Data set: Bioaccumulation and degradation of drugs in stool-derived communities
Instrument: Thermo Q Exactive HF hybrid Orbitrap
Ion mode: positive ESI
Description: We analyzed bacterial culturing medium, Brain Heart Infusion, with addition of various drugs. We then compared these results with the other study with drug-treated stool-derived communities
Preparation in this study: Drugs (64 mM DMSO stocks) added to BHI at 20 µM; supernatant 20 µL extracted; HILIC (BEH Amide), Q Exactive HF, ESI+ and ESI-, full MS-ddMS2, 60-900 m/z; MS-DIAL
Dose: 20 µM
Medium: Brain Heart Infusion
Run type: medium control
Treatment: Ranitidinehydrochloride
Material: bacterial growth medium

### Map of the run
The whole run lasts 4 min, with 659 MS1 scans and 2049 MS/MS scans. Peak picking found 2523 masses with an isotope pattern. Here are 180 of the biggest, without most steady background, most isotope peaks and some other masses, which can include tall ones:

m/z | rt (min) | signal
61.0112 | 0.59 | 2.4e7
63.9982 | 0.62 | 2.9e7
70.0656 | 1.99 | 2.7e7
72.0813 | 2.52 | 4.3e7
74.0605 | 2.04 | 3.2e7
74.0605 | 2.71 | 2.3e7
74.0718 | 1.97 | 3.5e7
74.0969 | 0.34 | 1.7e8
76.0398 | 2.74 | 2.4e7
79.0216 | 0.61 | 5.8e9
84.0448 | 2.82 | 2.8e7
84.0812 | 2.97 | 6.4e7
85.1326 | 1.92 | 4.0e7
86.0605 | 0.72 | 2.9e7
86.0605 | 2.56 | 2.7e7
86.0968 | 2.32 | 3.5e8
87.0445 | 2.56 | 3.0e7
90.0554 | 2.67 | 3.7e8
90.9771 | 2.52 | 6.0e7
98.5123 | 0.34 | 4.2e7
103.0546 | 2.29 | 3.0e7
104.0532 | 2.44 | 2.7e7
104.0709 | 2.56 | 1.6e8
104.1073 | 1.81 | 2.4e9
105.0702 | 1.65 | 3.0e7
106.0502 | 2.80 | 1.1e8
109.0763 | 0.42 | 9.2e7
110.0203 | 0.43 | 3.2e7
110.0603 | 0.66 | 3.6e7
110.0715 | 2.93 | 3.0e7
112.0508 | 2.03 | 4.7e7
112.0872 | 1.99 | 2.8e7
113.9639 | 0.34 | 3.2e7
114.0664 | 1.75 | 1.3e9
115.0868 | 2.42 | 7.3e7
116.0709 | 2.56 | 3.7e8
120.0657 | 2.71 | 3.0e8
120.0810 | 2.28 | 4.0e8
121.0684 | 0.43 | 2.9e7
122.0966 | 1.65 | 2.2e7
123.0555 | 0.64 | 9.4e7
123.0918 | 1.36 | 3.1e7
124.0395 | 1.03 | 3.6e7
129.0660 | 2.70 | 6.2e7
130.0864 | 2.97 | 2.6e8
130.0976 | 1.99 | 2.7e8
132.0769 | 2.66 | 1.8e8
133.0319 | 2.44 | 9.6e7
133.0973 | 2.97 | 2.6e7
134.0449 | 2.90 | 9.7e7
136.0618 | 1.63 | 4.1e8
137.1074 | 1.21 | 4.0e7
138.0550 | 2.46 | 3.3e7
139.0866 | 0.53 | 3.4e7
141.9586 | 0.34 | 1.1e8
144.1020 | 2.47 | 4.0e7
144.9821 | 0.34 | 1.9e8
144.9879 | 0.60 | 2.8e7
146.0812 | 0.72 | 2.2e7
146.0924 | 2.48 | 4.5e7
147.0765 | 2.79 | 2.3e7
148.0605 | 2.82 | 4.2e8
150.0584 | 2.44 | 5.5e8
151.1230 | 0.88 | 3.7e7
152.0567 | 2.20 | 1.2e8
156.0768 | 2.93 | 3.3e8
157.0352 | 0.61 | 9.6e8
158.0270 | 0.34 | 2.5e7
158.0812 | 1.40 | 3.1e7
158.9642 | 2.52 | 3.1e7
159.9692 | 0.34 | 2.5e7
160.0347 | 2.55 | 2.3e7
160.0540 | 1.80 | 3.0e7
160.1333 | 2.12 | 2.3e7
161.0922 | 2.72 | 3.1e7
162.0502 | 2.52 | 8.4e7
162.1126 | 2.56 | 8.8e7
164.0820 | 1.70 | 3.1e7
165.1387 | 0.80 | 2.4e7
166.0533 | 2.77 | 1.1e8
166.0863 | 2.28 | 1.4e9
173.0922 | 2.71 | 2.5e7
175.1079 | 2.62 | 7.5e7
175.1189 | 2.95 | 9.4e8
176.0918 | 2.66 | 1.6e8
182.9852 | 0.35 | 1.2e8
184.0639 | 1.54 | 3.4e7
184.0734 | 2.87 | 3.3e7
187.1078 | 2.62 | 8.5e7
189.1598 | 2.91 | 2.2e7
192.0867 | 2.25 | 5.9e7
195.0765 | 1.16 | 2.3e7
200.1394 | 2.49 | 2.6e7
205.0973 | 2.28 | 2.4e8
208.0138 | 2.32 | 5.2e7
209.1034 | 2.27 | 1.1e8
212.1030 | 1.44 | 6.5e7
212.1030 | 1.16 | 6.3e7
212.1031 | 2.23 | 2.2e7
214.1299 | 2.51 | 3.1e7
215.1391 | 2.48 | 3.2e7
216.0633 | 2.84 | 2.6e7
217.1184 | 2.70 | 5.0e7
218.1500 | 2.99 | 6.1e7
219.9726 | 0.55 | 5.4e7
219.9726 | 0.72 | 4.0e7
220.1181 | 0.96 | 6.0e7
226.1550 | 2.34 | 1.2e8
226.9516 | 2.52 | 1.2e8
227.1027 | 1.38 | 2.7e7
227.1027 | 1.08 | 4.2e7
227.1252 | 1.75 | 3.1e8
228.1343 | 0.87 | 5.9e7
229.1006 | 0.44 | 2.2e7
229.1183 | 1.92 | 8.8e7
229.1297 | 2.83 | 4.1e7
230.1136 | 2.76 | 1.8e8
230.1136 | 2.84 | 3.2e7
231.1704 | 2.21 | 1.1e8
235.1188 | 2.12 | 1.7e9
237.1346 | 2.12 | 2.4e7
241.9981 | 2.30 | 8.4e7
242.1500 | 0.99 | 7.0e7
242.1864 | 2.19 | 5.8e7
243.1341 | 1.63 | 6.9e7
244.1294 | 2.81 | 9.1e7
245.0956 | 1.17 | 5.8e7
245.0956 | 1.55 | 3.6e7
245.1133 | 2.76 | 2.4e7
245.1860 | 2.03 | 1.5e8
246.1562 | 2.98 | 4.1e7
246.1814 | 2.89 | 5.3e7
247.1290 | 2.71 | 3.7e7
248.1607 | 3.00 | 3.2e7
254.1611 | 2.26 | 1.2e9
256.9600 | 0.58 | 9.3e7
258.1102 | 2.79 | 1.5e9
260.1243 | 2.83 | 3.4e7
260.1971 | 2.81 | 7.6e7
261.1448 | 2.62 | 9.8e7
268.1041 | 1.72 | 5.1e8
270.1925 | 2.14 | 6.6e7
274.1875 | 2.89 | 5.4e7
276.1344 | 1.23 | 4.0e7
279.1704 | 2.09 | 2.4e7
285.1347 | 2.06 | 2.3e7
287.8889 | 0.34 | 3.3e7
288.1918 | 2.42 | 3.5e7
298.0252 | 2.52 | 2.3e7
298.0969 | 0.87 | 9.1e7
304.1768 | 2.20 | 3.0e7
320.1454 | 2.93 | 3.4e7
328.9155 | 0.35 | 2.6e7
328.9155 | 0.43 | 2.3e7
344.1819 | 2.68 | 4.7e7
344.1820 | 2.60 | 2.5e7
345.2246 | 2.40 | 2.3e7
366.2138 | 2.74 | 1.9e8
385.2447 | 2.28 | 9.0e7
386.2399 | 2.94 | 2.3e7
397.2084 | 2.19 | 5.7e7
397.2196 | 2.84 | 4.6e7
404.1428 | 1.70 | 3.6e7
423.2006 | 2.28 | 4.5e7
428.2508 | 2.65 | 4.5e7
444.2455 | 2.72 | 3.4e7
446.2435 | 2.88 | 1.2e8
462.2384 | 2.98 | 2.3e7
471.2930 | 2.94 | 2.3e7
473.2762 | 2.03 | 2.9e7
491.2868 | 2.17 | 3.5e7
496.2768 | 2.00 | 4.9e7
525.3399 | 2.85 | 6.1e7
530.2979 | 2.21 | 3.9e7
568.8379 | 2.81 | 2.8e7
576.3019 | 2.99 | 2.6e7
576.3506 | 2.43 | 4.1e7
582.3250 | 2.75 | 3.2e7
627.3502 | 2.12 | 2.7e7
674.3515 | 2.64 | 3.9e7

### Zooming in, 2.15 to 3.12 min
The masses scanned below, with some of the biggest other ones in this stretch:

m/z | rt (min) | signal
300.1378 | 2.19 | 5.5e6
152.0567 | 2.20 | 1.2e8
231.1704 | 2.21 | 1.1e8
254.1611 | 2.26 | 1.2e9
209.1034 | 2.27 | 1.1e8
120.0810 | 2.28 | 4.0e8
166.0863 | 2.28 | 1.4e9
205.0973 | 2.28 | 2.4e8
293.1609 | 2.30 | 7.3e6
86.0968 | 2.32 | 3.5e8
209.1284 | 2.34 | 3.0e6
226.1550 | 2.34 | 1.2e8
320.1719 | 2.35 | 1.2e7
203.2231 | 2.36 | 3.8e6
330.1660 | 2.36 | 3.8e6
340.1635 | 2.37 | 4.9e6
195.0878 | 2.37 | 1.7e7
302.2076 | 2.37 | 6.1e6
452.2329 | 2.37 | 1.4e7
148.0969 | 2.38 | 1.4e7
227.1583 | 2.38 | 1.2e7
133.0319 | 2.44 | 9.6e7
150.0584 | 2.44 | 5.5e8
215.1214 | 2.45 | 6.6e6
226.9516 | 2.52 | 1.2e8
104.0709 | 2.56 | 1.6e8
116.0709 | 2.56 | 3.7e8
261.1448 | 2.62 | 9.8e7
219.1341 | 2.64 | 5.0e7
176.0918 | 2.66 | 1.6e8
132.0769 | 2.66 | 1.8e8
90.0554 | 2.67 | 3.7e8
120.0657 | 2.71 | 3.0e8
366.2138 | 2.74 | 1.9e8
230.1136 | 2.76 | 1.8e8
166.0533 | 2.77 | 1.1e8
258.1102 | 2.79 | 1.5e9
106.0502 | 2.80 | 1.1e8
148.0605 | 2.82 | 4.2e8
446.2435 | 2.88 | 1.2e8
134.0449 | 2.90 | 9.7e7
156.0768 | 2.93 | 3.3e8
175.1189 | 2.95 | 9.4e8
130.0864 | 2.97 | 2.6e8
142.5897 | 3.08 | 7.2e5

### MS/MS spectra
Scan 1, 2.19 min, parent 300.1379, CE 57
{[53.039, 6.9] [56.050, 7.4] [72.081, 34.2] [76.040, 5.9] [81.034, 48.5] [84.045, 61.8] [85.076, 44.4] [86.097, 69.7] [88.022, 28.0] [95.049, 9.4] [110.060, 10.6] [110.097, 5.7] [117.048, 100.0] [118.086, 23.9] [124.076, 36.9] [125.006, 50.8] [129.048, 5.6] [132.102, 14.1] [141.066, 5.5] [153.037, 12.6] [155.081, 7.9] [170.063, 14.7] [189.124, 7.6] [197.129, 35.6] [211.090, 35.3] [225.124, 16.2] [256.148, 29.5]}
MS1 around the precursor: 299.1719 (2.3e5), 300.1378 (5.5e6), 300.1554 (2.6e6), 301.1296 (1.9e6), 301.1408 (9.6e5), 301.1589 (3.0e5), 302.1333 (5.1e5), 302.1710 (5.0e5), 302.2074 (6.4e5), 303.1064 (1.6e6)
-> Precursor loses CO2 to 256.148. Tentative formulas, best first: C13H22N3O3S+ 0.84. Top candidate: [M+H]+ of C13H21N3O3S. If C13H22N3O3S+: assigned product ions: 256.148 C12H22N3OS+, 225.124 C11H17N2O3+, 211.090 C10H15N2OS+, 197.129 C10H17N2O2+, 189.124 C8H17N2O3+, 170.063 C8H12NOS+, 155.081 C7H11N2O2+, 153.037 C8H9OS+, 141.066 C6H9N2O2+, 132.102 C6H14NO2+, 129.048 C5H9N2S+, 125.006 C6H5OS+, 124.076 C7H10NO+, 118.086 C5H12NO2+, 117.048 C4H9N2S+, 110.097 C7H12N+, 110.060 C6H8NO+, 95.049 C6H7O+, 88.022 C3H6NS+, 86.097 C5H12N+, 85.076 C4H9N2+, 84.045 C4H6NO+, 81.034 C5H5O+, 76.040 C2H6NO2+, 72.081 C4H10N+, 56.050 C3H6N+, 53.039 C4H5+.

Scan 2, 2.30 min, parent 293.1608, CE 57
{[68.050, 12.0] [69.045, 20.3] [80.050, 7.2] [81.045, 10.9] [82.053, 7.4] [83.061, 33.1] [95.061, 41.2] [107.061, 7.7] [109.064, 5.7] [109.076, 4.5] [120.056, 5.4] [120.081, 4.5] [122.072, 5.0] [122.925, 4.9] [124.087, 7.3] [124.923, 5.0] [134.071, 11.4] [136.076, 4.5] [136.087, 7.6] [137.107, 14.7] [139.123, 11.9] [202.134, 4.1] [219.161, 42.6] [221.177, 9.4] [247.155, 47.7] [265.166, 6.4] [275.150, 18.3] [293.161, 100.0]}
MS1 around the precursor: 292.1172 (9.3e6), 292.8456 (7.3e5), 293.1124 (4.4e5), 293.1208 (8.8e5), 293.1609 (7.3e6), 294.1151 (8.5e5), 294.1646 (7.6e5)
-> Tentative composition C14H21N4O3+. (p = 0.52).
Annotated peaks: m/z 68.050 C4H6N+ | m/z 69.045 C3H5N2+ | m/z 80.050 C5H6N+ | m/z 81.045 C4H5N2+ | m/z 83.061 C4H7N2+ | m/z 95.061 C5H7N2+ loss of C9H14N2O3 | m/z 107.061 C6H7N2+ loss of C8H14N2O3 | m/z 109.064 C5H7N3+• | m/z 109.076 C6H9N2+ loss of C8H12N2O3 | m/z 120.056 C6H6N3+ loss of C8H15NO3 | m/z 120.081 C8H10N+ loss of C6H11N3O3 | m/z 122.072 C6H8N3+ loss of C8H13NO3 | m/z 124.087 C6H10N3+ loss of C8H11NO3 | m/z 134.071 C7H8N3+ loss of C7H13NO3 | m/z 136.076 C8H10NO+ loss of C6H11N3O2 | m/z 136.087 C7H10N3+ loss of C7H11NO3 | m/z 137.107 C8H13N2+ loss of C6H8N2O3 | m/z 139.123 C8H15N2+ loss of C6H6N2O3 | m/z 202.134 C12H16N3+ loss of C2H5NO3 | m/z 219.161 C12H19N4+ loss of C2H2O3 | m/z 221.177 C12H21N4+ loss of C2O3 | m/z 247.155 C13H19N4O+ loss of CH2O2 | m/z 265.166 C13H21N4O2+ loss of CO | m/z 293.161 C14H21N4O3+ (precursor)

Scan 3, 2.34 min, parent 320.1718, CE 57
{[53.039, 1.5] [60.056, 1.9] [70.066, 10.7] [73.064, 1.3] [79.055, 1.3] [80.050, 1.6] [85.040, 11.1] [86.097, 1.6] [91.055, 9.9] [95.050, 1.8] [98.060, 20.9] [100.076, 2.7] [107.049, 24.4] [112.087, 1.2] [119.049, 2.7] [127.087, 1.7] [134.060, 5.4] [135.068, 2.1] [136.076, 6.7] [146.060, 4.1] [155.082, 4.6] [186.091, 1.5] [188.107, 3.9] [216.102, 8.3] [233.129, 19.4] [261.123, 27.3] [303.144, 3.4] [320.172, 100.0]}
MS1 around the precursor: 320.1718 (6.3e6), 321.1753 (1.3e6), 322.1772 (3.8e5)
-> Ion C15H22N5O3+, likely [M+H]+ of C15H21N5O3; structure open. (p = 0.98).
Annotated peaks: m/z 53.039 C4H5+ | m/z 70.066 C4H8N+ | m/z 79.055 C6H7+ | m/z 80.050 C5H6N+ | m/z 85.040 C3H5N2O+ | m/z 86.097 C5H12N+ | m/z 91.055 C7H7+ | m/z 95.050 C6H7O+ | m/z 98.060 C5H8NO+ | m/z 100.076 C5H10NO+ | m/z 107.049 C7H7O+ | m/z 112.087 C5H10N3+ | m/z 119.049 C8H7O+ | m/z 127.087 C6H11N2O+ loss of C9H11N3O2 | m/z 134.060 C8H8NO+ loss of C7H14N4O2 | m/z 135.068 C6H7N4+ loss of C9H15NO3 | m/z 136.076 C8H10NO+ loss of C7H12N4O2 | m/z 146.060 C9H8NO+ loss of C6H14N4O2 | m/z 155.082 C7H11N2O2+ loss of C8H11N3O | m/z 188.107 C12H14NO+ loss of C3H8N4O2 | m/z 216.102 C13H14NO2+ loss of C2H8N4O | m/z 233.129 C13H17N2O2+ loss of C2H5N3O | m/z 261.123 C14H17N2O3+ loss of CH5N3 | m/z 320.172 C15H22N5O3+ (precursor)
Chance of each structure for C15H21N5O3 [M+H]+: N=C(N)NCCCC1NC(=O)C(Cc2ccc(O)cc2)NC1=O 0.50 | something else 0.50

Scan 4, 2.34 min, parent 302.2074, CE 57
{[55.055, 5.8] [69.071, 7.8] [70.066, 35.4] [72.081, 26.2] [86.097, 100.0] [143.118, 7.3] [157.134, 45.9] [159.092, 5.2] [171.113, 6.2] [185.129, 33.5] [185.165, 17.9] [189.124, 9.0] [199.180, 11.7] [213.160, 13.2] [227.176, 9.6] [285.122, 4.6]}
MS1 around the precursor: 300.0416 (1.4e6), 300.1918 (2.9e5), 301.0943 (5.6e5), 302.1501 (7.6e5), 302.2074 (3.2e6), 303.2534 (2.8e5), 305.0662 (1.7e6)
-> Tentatively Ala-Ile-Val, CCC(C)C(NC(=O)C(C)N)C(=O)NC(C(=O)O)C(C)C or a related isomer (C14H27N3O4, [M+H]+). (p = 0.54).
Annotated peaks: m/z 55.055 C4H7+ | m/z 69.071 C5H9+ | m/z 70.066 C4H8N+ | m/z 72.081 C4H10N+ | m/z 86.097 C5H12N+ | m/z 143.118 C7H15N2O+ loss of C7H13NO3 | m/z 157.134 C8H17N2O+ loss of C6H11NO3 | m/z 159.092 C10H11N2+ | m/z 171.113 C8H15N2O2+ loss of C6H13NO2 | m/z 185.129 C9H17N2O2+ loss of C5H11NO2 | m/z 185.165 C10H21N2O+ loss of C4H7NO3 | m/z 189.124 C8H17N2O3+ loss of C6H11NO | m/z 199.180 C11H23N2O+ loss of C3H5NO3 | m/z 213.160 C11H21N2O2+ loss of C3H7NO2 | m/z 227.176 C12H23N2O2+ loss of C2H5NO2

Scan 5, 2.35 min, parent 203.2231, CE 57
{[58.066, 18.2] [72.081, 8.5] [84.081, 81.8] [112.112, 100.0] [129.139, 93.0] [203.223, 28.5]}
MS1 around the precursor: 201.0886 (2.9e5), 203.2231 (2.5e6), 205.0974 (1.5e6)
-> [M+H]+ of Spermine (C10H26N4); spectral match. NCCCNCCCCNCCCN. Compound class: Organic nitrogen compounds > Organonitrogen compounds.
Annotated peaks: m/z 58.066 C3H8N+ loss of C7H19N3 | m/z 72.081 C4H10N+ loss of C6H17N3 | m/z 84.081 C5H10N+ | m/z 129.139 C7H17N2+ (*CCCCNCCCN) | m/z 203.223 C10H27N4+ (precursor)

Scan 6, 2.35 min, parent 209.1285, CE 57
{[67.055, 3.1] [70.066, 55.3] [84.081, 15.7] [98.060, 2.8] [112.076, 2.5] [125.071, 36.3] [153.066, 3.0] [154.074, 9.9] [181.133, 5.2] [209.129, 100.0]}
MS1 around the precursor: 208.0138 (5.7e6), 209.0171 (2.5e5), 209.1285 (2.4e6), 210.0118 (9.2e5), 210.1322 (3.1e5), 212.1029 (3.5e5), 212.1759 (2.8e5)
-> The ion is C11H17N2O2+. (p = 0.99). Class: Carboxylic acids and derivatives.
Annotated peaks: m/z 67.055 C5H7+ loss of C6H10N2O2 | m/z 70.066 C4H8N+ loss of C7H9NO2 | m/z 84.081 C5H10N+ loss of C6H7NO2 | m/z 98.060 C5H8NO+ loss of C6H9NO | m/z 112.076 C6H10NO+ loss of C5H7NO | m/z 125.071 C6H9N2O+ loss of C5H8O | m/z 153.066 C7H9N2O2+ loss of C4H8 | m/z 154.074 C7H10N2O2+• | m/z 181.133 C10H17N2O+ loss of CO | m/z 209.129 C11H17N2O2+ (precursor)

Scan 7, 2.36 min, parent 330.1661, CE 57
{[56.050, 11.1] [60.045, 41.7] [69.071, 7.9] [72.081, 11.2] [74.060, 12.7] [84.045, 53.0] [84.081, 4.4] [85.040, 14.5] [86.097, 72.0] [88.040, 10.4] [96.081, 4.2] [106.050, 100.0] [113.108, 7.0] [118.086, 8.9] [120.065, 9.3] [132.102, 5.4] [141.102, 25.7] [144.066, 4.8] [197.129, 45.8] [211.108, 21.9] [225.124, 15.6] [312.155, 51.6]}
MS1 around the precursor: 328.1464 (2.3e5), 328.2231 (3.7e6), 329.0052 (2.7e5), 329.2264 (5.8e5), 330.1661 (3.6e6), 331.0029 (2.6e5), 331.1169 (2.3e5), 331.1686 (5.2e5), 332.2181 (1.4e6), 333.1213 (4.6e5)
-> The ion is C14H24N3O6+. (p = 0.99).
Annotated peaks: m/z 56.050 C3H6N+ | m/z 60.045 C2H6NO+ | m/z 69.071 C5H9+ | m/z 72.081 C4H10N+ | m/z 74.060 C3H8NO+ | m/z 84.045 C4H6NO+ | m/z 84.081 C5H10N+ | m/z 85.040 C3H5N2O+ | m/z 86.097 C5H12N+ | m/z 88.040 C3H6NO2+ | m/z 96.081 C6H10N+ | m/z 106.050 C3H8NO3+ | m/z 113.108 C6H13N2+ | m/z 118.086 C5H12NO2+ | m/z 120.065 C4H10NO3+ | m/z 132.102 C6H14NO2+ loss of C8H10N2O4 | m/z 141.102 C7H13N2O+ loss of C7H11NO5 | m/z 144.066 C6H10NO3+ loss of C8H14N2O3 | m/z 197.129 C10H17N2O2+ loss of C4H7NO4 | m/z 211.108 C10H15N2O3+ loss of C4H9NO3 | m/z 225.124 C11H17N2O3+ loss of C3H7NO3

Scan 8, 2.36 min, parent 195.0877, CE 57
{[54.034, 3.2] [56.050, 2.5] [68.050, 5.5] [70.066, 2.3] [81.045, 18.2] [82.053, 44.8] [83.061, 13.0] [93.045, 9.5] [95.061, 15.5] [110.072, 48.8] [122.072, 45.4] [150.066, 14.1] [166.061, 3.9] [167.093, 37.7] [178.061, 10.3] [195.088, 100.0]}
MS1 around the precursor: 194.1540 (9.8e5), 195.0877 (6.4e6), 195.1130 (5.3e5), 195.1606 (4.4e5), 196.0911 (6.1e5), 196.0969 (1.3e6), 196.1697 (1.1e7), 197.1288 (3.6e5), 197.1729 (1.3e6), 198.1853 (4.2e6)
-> The ion is C8H11N4O2+. (p = 1.00). Class: Carboxylic acids and derivatives.
Annotated peaks: m/z 54.034 C3H4N+ loss of C5H7N3O2 | m/z 56.050 C3H6N+ loss of C5H5N3O2 | m/z 68.050 C4H6N+ loss of C4H5N3O2 | m/z 70.066 C4H8N+ loss of C4H3N3O2 | m/z 81.045 C4H5N2+ loss of C4H6N2O2 | m/z 83.061 C4H7N2+ loss of C4H4N2O2 | m/z 93.045 C5H5N2+ loss of C3H6N2O2 | m/z 95.061 C5H7N2+ loss of C3H4N2O2 | m/z 110.072 C5H8N3+ loss of C3H3NO2 | m/z 122.072 C6H8N3+ loss of C2H3NO2 | m/z 150.066 C7H8N3O+ loss of CH3NO | m/z 166.061 C7H8N3O2+ loss of CH3N | m/z 167.093 C7H11N4O+ loss of CO | m/z 178.061 C8H8N3O2+ loss of NH3 | m/z 195.088 C8H11N4O2+ (precursor)

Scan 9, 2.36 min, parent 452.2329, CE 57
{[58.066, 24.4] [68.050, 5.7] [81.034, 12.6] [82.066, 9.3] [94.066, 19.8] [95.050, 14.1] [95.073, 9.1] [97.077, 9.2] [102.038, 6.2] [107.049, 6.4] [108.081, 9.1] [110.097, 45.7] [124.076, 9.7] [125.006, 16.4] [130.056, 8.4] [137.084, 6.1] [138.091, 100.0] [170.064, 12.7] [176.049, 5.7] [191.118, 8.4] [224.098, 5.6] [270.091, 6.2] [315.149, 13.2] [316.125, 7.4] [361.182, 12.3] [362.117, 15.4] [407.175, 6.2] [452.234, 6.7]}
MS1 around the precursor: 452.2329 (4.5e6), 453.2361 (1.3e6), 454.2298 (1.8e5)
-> Fragments with one fitting formula: 138.091 C8H12NO+, 124.076 C7H10NO+, 110.097 C7H12N+, 108.081 C7H10N+, 107.049 C7H7O+, 97.077 C5H9N2+, 95.050 C6H7O+, 94.066 C6H8N+, 82.066 C5H8N+, 81.034 C5H5O+, 68.050 C4H6N+, 58.066 C3H8N+. Tentative formulas, best first: C21H34N5O4S+ 0.27; C29H30N3O2+ 0.10.

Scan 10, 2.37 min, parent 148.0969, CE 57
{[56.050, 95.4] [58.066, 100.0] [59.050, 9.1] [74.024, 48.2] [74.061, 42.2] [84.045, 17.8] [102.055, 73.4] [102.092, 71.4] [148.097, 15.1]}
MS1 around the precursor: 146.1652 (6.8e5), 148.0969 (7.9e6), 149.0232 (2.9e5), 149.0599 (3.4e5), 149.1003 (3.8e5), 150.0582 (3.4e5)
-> The ion is C6H14NO3+. (p = 1.00). Class: Carboxylic acids and derivatives.
Annotated peaks: m/z 56.050 C3H6N+ loss of C3H8O3 | m/z 58.066 C3H8N+ loss of C3H6O3 | m/z 59.050 C3H7O+ loss of C3H7NO2 | m/z 74.024 C2H4NO2+ loss of C4H10O | m/z 74.061 C3H8NO+ loss of C3H6O2 | m/z 84.045 C4H6NO+ | m/z 102.055 C4H8NO2+ loss of C2H6O | m/z 102.092 C5H12NO+ loss of CH2O2 | m/z 148.097 C6H14NO3+ (precursor)

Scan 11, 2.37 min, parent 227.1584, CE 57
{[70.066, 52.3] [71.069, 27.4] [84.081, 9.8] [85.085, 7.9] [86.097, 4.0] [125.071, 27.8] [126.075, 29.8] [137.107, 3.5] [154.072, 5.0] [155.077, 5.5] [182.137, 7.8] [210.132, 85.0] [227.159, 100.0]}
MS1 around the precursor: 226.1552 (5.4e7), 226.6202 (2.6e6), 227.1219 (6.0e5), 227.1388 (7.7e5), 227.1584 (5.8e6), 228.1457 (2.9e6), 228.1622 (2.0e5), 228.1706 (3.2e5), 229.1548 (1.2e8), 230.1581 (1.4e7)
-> The ion is C11H20N3O2+. What was isolated is the M+1 isotope of that ion.

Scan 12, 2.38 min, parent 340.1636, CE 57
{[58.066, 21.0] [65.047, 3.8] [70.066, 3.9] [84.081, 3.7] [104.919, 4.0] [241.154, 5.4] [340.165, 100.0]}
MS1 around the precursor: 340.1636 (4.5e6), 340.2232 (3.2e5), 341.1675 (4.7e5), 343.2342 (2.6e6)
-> Appears at about the same time as scan 4, and the two masses fit one molecule, C14H27N3O4, as [M+H]+ there and [M+K]+ here. So this ion is probably C14H27KN3O4+.
Annotated peaks: m/z 58.066 C3H8N+ | m/z 70.066 C4H8N+ | m/z 84.081 C5H10N+ | m/z 340.165 C14H27KN3O4+ (precursor)

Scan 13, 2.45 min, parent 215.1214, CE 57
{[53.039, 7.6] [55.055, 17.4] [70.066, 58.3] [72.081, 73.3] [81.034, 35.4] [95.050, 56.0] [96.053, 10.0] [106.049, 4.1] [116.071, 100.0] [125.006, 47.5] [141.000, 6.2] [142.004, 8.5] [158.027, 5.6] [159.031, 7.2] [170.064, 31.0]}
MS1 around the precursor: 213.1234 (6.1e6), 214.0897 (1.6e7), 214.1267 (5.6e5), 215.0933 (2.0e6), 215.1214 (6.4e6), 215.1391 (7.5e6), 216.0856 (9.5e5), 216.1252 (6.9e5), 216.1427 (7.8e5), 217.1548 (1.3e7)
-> Tentative composition C10H19N2OS+. This spectrum alone may not be enough to confirm it. (p = 0.82) The spectrum may be mixed.
Annotated peaks: m/z 53.039 C4H5+ loss of C6H14N2OS | m/z 55.055 C4H7+ loss of C6H12N2OS | m/z 70.066 C4H8N+ loss of C6H11NOS | m/z 72.081 C4H10N+ loss of C6H9NOS | m/z 81.034 C5H5O+ loss of C5H14N2S | m/z 95.050 C6H7O+ loss of C4H12N2S | m/z 170.064 C8H12NOS+ loss of C2H7N
Chance of each structure for C10H18N2OS [M+H]+: CN(C)Cc1ccc(CSCCN)o1 0.51 | CCNSCc1ccc(CN(C)C)o1 0.03 | something else 0.46

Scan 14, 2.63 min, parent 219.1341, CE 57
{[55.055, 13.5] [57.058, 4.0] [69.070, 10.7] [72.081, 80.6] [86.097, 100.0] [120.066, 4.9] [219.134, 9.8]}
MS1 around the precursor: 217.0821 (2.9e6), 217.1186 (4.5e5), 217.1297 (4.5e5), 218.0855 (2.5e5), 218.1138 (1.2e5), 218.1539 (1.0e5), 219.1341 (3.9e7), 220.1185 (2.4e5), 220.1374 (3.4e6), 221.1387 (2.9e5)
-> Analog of gamma-Glutamyl-2-aminobutyric acid (CCC(NC(=O)CCC(N)C(=O)O)C(=O)O); mass difference -13.9793, +H2 -O. (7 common, 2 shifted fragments) So [M+H]+ of C9H18N2O4. The scaffold is a hypothesis.
Annotated peaks: m/z 69.070 C5H9+ loss of C4H10N2O4 | m/z 72.081 C4H10N+ loss of C5H9NO4 | m/z 86.097 C5H12N+ loss of C4H7NO4 | m/z 120.066 C4H10NO3+ loss of C5H9NO | m/z 219.134 C9H19N2O4+ (precursor)

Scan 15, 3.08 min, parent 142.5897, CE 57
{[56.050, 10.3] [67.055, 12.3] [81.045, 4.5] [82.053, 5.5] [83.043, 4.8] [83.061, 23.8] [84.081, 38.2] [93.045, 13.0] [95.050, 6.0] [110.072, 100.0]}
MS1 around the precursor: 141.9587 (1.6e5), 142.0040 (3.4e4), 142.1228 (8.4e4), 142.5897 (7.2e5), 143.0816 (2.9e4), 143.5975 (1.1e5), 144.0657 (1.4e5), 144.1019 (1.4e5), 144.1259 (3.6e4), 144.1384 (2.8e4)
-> Not annotated.

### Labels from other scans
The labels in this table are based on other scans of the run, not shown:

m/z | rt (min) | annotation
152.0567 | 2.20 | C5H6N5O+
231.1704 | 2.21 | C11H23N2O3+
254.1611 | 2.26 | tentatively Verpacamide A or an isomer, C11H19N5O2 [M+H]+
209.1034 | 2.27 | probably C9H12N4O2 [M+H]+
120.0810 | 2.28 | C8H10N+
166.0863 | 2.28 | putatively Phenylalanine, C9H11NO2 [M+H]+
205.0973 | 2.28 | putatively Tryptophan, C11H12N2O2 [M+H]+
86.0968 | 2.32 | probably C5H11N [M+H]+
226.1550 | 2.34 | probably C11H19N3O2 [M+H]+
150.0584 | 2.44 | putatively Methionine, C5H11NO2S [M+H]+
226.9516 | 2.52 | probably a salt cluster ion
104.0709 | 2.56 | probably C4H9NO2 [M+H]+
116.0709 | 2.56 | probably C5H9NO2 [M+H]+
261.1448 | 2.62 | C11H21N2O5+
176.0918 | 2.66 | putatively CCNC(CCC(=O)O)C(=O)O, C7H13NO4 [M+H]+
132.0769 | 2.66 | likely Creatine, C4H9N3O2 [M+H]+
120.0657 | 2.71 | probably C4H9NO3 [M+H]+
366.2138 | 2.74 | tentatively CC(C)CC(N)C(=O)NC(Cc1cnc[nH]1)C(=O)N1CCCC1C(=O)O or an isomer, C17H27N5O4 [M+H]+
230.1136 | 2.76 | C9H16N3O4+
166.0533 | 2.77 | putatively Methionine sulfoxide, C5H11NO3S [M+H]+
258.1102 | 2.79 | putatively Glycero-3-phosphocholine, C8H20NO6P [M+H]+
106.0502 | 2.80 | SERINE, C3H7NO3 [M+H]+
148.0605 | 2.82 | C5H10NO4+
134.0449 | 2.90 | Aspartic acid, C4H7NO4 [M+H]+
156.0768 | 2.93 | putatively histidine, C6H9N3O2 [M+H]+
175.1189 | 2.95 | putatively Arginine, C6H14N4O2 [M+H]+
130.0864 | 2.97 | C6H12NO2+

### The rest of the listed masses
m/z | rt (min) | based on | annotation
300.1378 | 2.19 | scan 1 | unassigned
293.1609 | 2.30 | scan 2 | tentatively C14H21N4O3+
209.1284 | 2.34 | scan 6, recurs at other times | C11H17N2O2+ (perhaps background, or a peak's tail)
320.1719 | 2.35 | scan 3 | probably C15H21N5O3 [M+H]+
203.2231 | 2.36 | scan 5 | putatively Spermine, C10H26N4 [M+H]+
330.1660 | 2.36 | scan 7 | C14H24N3O6+
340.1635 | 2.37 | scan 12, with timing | probably [M+K]+ of the molecule that gives 302.2076 (tentatively Ala-Ile-Val or an isomer)
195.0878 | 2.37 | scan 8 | C8H11N4O2+
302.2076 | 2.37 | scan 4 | tentatively Ala-Ile-Val or an isomer, C14H27N3O4 [M+H]+
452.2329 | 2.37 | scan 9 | unassigned
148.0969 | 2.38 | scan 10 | C6H14NO3+
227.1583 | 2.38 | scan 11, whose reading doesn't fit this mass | unassigned
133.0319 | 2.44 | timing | probably [M+H-NH3]+ of the molecule that gives 150.0584 (putatively Methionine)
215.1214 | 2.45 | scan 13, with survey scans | probably an isotope peak of 213.1234, and not the ion that its scan alone suggests
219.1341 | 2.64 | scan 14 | probably C9H18N2O4 [M+H]+
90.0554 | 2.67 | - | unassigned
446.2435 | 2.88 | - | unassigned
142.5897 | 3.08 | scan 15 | unassigned

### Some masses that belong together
- At 2.37 min, 2 masses probably come from one molecule, tentatively Ala-Ile-Val or an isomer (C14H27N3O4): 302.2076 [M+H]+ and 340.1635 [M+K]+.
- At 2.44 min, 2 masses probably come from one molecule, putatively Methionine (C5H11NO2S): 150.0584 [M+H]+ and 133.0319 [M+H-NH3]+.